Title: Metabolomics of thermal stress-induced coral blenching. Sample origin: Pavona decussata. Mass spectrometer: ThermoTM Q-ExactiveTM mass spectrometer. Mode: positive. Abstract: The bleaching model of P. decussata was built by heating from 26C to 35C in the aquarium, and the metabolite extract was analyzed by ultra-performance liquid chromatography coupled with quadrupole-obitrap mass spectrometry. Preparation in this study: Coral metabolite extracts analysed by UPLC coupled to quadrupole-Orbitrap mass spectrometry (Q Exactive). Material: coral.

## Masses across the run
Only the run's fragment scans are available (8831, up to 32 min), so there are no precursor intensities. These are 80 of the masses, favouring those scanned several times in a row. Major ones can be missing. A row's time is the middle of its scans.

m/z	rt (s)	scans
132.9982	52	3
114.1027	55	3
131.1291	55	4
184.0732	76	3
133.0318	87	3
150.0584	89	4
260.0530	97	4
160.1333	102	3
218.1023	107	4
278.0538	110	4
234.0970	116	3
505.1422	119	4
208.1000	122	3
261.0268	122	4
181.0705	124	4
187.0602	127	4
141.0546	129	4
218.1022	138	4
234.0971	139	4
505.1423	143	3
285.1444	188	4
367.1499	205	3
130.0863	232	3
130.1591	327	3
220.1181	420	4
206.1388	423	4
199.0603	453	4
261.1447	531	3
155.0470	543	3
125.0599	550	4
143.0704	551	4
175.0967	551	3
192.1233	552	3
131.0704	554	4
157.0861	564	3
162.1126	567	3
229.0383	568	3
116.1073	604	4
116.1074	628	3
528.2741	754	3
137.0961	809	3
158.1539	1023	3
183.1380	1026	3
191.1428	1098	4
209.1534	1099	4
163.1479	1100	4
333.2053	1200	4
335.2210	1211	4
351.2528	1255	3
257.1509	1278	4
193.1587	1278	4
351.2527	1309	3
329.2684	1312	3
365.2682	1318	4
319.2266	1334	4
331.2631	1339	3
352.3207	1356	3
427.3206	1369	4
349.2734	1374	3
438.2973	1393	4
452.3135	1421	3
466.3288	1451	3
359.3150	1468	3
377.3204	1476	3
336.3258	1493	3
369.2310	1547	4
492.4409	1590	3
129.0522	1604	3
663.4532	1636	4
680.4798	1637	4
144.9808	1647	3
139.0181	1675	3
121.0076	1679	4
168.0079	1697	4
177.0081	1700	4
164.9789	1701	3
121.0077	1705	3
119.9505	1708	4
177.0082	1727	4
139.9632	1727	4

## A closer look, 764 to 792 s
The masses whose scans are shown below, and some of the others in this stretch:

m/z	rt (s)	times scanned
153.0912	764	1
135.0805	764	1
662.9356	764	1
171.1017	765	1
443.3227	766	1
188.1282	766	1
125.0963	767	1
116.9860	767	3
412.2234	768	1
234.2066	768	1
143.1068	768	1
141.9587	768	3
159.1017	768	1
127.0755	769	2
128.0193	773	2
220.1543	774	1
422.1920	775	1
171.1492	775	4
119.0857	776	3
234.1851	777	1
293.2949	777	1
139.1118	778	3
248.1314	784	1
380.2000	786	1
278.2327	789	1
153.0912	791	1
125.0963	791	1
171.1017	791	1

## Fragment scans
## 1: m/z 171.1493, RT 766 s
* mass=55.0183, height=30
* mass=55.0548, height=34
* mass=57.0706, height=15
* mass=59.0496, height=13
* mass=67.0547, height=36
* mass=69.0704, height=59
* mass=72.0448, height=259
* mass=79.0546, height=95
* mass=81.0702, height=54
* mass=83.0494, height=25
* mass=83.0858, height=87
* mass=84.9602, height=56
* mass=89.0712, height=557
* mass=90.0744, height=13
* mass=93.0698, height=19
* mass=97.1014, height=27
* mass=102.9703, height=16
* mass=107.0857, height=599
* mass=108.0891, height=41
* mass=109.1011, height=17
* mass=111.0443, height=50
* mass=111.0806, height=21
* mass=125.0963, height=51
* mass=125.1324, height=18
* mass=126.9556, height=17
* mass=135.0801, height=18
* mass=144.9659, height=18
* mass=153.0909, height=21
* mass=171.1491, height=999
Tentatively 3-Cyclohexyl-1,1-dimethylurea, CN(C)C(=O)NC1CCCCC1 (C9H18N2O, [M+H]+).
Possible structures for C9H18N2O [M+H]+ (probability): 3-Cyclohexyl-1,1-dimethylurea, CN(C)C(=O)NC1CCCCC1 (0.55); something else (0.45)
Annotated peaks: m/z 171.1491 C9H19N2O+ (precursor); m/z 125.0963 C8H13O+; m/z 107.0857 C8H11+; m/z 97.1014 C7H13+; m/z 89.0712 C3H9N2O+; m/z 83.0858 C6H11+; m/z 83.0494 C5H7O+; m/z 81.0702 C6H9+; m/z 79.0546 C6H7+; m/z 72.0448 C3H6NO+; m/z 69.0704 C5H9+; m/z 67.0547 C5H7+; m/z 55.0548 C4H7+; m/z 55.0183 C3H3O+

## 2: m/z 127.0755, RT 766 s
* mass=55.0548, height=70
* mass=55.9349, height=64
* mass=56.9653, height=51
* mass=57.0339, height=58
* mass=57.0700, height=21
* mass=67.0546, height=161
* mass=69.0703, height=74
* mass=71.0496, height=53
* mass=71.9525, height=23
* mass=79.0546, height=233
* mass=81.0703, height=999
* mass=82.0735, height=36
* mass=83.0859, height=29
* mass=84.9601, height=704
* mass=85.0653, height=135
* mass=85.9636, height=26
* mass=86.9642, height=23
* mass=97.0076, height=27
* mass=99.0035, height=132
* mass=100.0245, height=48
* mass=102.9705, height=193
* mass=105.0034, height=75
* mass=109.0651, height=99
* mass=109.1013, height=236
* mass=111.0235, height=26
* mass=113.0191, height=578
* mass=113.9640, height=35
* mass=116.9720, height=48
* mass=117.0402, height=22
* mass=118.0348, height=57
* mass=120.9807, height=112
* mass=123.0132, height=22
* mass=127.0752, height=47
Likely formula C7H10O2 ([M+H]+, ion C7H11O2+). Much of the strong signal is not assigned to this ion.

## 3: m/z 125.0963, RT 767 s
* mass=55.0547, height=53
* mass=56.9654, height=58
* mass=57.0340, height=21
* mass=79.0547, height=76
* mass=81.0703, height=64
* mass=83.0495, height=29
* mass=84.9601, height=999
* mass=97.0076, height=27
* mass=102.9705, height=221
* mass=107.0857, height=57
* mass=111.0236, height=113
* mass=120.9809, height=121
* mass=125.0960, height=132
Likely formula C8H12O ([M+H]+, ion C8H13O+). Much of the strong signal is not assigned to this ion.

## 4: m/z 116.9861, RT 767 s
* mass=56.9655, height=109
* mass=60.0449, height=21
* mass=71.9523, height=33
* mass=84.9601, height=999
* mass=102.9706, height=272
Likely inorganic or metal-containing ion.

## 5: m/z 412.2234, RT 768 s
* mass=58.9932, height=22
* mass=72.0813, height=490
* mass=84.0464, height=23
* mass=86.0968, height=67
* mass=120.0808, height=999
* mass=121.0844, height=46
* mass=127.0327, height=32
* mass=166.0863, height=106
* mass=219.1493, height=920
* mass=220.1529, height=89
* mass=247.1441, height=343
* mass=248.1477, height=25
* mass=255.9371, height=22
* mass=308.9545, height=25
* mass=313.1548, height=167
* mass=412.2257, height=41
Likely formula C23H29N3O4 ([M+H]+, ion C23H30N3O4+).
Annotated peaks: m/z 412.2257 C23H30N3O4+ (precursor); m/z 313.1548 C18H21N2O3+; m/z 247.1441 C14H19N2O2+; m/z 219.1493 C13H19N2O+; m/z 166.0863 C9H12NO2+; m/z 120.0808 C8H10N+; m/z 86.0968 C5H12N+; m/z 72.0813 C4H10N+

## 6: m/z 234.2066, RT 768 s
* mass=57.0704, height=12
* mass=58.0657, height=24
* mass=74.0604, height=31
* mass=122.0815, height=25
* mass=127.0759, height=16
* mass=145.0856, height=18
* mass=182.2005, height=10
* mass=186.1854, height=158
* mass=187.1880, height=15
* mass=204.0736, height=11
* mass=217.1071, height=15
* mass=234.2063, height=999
Likely formula C12H27NO3 ([M+H]+, ion C12H28NO3+).
Possible structures for C12H27NO3 [M+H]+ (probability): N,N-bis(2-hydroxyethyl)octan-1-amine oxide, CCCCCCCC[N+]([O-])(CCO)CCO (0.52); CCCCC(CC)C[N+]([O-])(CCO)CCO (in silico) (0.03); something else (0.45)
Annotated peaks: m/z 234.2063 C12H28NO3+ (precursor); m/z 186.1854 C11H24NO+; m/z 127.0759 C7H11O2+; m/z 122.0815 C4H12NO3+; m/z 74.0604 C3H8NO+; m/z 58.0657 C3H8N+; m/z 57.0704 C4H9+

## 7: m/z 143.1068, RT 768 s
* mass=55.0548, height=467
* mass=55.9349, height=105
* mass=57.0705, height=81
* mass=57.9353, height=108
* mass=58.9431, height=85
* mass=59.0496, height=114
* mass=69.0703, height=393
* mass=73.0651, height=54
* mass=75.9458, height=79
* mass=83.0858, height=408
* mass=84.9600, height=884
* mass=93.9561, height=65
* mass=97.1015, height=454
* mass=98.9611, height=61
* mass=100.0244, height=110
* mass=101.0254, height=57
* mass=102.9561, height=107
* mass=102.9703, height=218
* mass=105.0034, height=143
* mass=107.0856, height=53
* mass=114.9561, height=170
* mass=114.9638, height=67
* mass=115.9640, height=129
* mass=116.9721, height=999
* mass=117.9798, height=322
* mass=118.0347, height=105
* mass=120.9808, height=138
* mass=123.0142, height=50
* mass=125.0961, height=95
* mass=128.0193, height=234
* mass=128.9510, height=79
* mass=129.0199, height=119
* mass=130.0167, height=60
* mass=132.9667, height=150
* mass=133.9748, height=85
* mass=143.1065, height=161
Likely formula C8H14O2 ([M+H]+, ion C8H15O2+). Much of the strong signal is not assigned to this ion.

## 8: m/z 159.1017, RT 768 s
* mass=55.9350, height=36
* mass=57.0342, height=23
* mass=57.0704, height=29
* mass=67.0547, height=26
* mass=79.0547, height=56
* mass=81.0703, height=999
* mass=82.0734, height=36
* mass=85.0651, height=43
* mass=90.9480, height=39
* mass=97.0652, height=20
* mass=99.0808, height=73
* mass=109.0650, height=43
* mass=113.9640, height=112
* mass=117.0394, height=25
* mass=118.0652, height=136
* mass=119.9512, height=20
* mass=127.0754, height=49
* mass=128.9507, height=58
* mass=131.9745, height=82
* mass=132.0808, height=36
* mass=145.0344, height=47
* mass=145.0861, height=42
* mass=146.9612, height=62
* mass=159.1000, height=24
Likely formula C8H14O3 ([M+H]+, ion C8H15O3+).
Annotated peaks: m/z 159.1000 C8H15O3+ (precursor); m/z 145.0861 C7H13O3+; m/z 127.0754 C7H11O2+; m/z 109.0650 C7H9O+; m/z 99.0808 C6H11O+; m/z 85.0651 C5H9O+; m/z 81.0703 C6H9+; m/z 79.0547 C6H7+

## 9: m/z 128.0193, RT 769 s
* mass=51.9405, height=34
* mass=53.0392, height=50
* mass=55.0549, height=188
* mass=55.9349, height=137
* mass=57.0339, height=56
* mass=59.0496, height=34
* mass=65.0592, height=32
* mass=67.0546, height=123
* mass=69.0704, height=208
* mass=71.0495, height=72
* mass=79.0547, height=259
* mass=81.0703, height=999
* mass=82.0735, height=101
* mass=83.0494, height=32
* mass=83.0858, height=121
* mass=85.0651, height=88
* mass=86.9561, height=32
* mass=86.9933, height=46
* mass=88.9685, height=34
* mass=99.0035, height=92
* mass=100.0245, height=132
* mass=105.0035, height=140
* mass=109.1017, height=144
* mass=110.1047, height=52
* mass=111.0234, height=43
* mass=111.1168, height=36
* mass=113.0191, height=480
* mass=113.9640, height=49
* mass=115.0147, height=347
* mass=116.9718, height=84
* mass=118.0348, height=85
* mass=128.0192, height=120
Losses from the precursor: CO to 100.0245.

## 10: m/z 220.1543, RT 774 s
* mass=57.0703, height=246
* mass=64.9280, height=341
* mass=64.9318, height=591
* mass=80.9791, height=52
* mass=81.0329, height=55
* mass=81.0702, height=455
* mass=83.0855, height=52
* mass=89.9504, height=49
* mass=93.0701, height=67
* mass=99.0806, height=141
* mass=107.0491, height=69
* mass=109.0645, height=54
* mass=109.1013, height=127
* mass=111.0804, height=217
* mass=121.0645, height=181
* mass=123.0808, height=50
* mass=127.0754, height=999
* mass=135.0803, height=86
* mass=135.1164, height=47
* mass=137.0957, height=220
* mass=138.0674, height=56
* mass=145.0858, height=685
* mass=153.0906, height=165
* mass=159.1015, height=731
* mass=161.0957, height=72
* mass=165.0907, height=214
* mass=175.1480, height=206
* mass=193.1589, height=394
Ion formula C10H22NO4+; adduct and structure open.
Annotated peaks: m/z 159.1015 C8H15O3+; m/z 153.0906 C9H13O2+; m/z 145.0858 C7H13O3+; m/z 137.0957 C9H13O+; m/z 135.0803 C9H11O+; m/z 127.0754 C7H11O2+; m/z 123.0808 C8H11O+; m/z 121.0645 C8H9O+; m/z 111.0804 C7H11O+; m/z 109.1013 C8H13+; m/z 109.0645 C7H9O+; m/z 107.0491 C7H7O+; m/z 99.0806 C6H11O+; m/z 93.0701 C7H9+; m/z 83.0855 C6H11+; m/z 81.0702 C6H9+; m/z 81.0329 C5H5O+; m/z 57.0703 C4H9+

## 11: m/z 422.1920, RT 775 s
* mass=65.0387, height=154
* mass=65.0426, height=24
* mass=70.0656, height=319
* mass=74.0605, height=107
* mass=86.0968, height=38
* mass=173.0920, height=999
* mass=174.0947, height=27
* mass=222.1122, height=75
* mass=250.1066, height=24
Likely formula C20H27N3O7 ([M+H]+, ion C20H28N3O7+). Likely class: Carboxylic acids and derivatives.
Annotated peaks: m/z 222.1122 C12H16NO3+; m/z 173.0920 C7H13N2O3+; m/z 74.0605 C3H8NO+; m/z 70.0656 C4H8N+; m/z 65.0387 C5H5+

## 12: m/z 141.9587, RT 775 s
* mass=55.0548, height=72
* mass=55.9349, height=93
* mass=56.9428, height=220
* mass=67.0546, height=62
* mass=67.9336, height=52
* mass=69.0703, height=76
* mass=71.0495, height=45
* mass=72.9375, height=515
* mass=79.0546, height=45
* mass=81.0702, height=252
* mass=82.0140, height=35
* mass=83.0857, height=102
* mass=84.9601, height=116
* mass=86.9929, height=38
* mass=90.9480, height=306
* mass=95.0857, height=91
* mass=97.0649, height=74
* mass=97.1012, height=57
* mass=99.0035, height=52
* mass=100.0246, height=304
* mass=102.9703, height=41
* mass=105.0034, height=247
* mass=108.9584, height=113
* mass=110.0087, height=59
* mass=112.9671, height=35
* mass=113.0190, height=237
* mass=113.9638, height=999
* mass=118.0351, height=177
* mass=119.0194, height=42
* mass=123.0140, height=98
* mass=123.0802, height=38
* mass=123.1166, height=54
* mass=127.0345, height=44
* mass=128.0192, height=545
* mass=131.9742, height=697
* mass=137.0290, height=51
Reads as iron adduct ion (FeC3H4NO2+).

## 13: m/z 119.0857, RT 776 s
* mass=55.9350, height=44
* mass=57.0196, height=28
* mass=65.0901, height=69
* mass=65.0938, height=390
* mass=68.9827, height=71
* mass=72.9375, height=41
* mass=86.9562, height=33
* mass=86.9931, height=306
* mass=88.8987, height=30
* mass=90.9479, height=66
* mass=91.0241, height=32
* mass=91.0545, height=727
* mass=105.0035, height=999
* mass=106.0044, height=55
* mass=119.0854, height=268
Ion formula C9H11+; adduct and structure open. May be an in-source fragment. Much of the strong signal is not assigned to this ion.

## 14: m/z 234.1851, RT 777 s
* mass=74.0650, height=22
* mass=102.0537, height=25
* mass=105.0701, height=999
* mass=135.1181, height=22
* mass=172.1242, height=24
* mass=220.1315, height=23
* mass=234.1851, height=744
Ion formula C15H24NO+; adduct and structure open.
Annotated peaks: m/z 234.1851 C15H24NO+ (precursor); m/z 105.0701 C8H9+

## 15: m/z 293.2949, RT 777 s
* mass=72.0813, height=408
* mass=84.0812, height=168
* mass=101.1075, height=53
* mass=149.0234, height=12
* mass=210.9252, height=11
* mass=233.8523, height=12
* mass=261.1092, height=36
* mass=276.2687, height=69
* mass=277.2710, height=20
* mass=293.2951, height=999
Tentatively CC(C)=CCCC(C)=CCCC(C)=CCNCCCCN (C19H36N2, [M+H]+).
Possible structures for C19H36N2 [M+H]+ (probability): CC(C)=CCCC(C)=CCCC(C)=CCNCCCCN (0.65); something else (0.35)
Annotated peaks: m/z 293.2951 C19H37N2+ (precursor); m/z 276.2687 C19H34N+; m/z 101.1075 C5H13N2+; m/z 84.0812 C5H10N+; m/z 72.0813 C4H10N+

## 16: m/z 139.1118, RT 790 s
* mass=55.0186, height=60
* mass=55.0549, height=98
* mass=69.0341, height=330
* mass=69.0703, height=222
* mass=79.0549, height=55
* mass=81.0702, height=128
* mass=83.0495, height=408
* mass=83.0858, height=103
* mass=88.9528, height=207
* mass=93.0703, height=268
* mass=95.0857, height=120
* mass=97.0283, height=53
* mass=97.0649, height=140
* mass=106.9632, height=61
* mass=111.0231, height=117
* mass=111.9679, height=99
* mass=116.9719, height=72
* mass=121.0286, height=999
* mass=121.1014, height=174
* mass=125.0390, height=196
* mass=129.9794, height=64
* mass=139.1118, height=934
Ion formula C9H15O+; adduct and structure open.
Annotated peaks: m/z 139.1118 C9H15O+ (precursor); m/z 121.1014 C9H13+; m/z 97.0649 C6H9O+; m/z 95.0857 C7H11+; m/z 93.0703 C7H9+; m/z 83.0858 C6H11+; m/z 83.0495 C5H7O+; m/z 81.0702 C6H9+; m/z 79.0549 C6H7+; m/z 69.0703 C5H9+; m/z 69.0341 C4H5O+; m/z 55.0549 C4H7+; m/z 55.0186 C3H3O+

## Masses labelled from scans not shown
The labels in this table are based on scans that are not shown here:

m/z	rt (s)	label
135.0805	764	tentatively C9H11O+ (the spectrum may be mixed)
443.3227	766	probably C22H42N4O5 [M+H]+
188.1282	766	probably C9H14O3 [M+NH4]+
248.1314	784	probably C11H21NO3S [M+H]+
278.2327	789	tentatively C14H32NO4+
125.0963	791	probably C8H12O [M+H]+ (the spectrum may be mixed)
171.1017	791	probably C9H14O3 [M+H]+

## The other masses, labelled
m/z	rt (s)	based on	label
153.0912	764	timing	probably [M+H-H2O]+ of the molecule that gives 188.1282 (C9H14O3)
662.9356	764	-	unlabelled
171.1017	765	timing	probably [M+H]+ of the molecule that gives 188.1282 (C9H14O3)
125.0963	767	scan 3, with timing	probably [M+H-H2O]+ of the molecule that gives 143.1068 (C8H14O2)
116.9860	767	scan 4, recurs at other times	probably an inorganic or metal-containing ion (perhaps background, or a peak's tail)
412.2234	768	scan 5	probably C23H29N3O4 [M+H]+
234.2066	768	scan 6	probably C12H27NO3 [M+H]+
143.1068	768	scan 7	probably C8H14O2 [M+H]+ (the spectrum may be mixed)
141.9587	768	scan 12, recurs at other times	probably an iron adduct ion (perhaps background, or a peak's tail)
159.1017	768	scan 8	probably C8H14O3 [M+H]+
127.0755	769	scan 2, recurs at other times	probably C7H10O2 [M+H]+ (the spectrum may be mixed) (perhaps background, or a peak's tail)
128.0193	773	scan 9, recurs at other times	unlabelled (perhaps background, or a peak's tail)
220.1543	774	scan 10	C10H22NO4+
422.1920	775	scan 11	probably C20H27N3O7 [M+H]+
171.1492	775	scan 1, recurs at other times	tentatively 3-Cyclohexyl-1,1-dimethylurea, C9H18N2O [M+H]+ (perhaps background, or a peak's tail)
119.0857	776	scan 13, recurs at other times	probably C9H11+ (the spectrum may be mixed) (perhaps background, or a peak's tail)
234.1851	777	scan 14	C15H24NO+
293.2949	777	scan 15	tentatively CC(C)=CCCC(C)=CCCC(C)=CCNCCCCN, C19H36N2 [M+H]+
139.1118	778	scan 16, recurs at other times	C9H15O+ (perhaps background, or a peak's tail)
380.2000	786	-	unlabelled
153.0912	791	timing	probably [M+H-H2O]+ of the molecule that gives 171.1017 (C9H14O3)

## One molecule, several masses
- At 766 s, 3 masses probably come from one molecule, C9H14O3: 188.1282 [M+NH4]+, 171.1017 [M+H]+ and 153.0912 [M+H-H2O]+.
- At 768 s, 2 masses probably come from one molecule, C8H14O2: 143.1068 [M+H]+ and 125.0963 [M+H-H2O]+.
- At 791 s, 2 masses probably come from one molecule, C9H14O3: 171.1017 [M+H]+ and 153.0912 [M+H-H2O]+.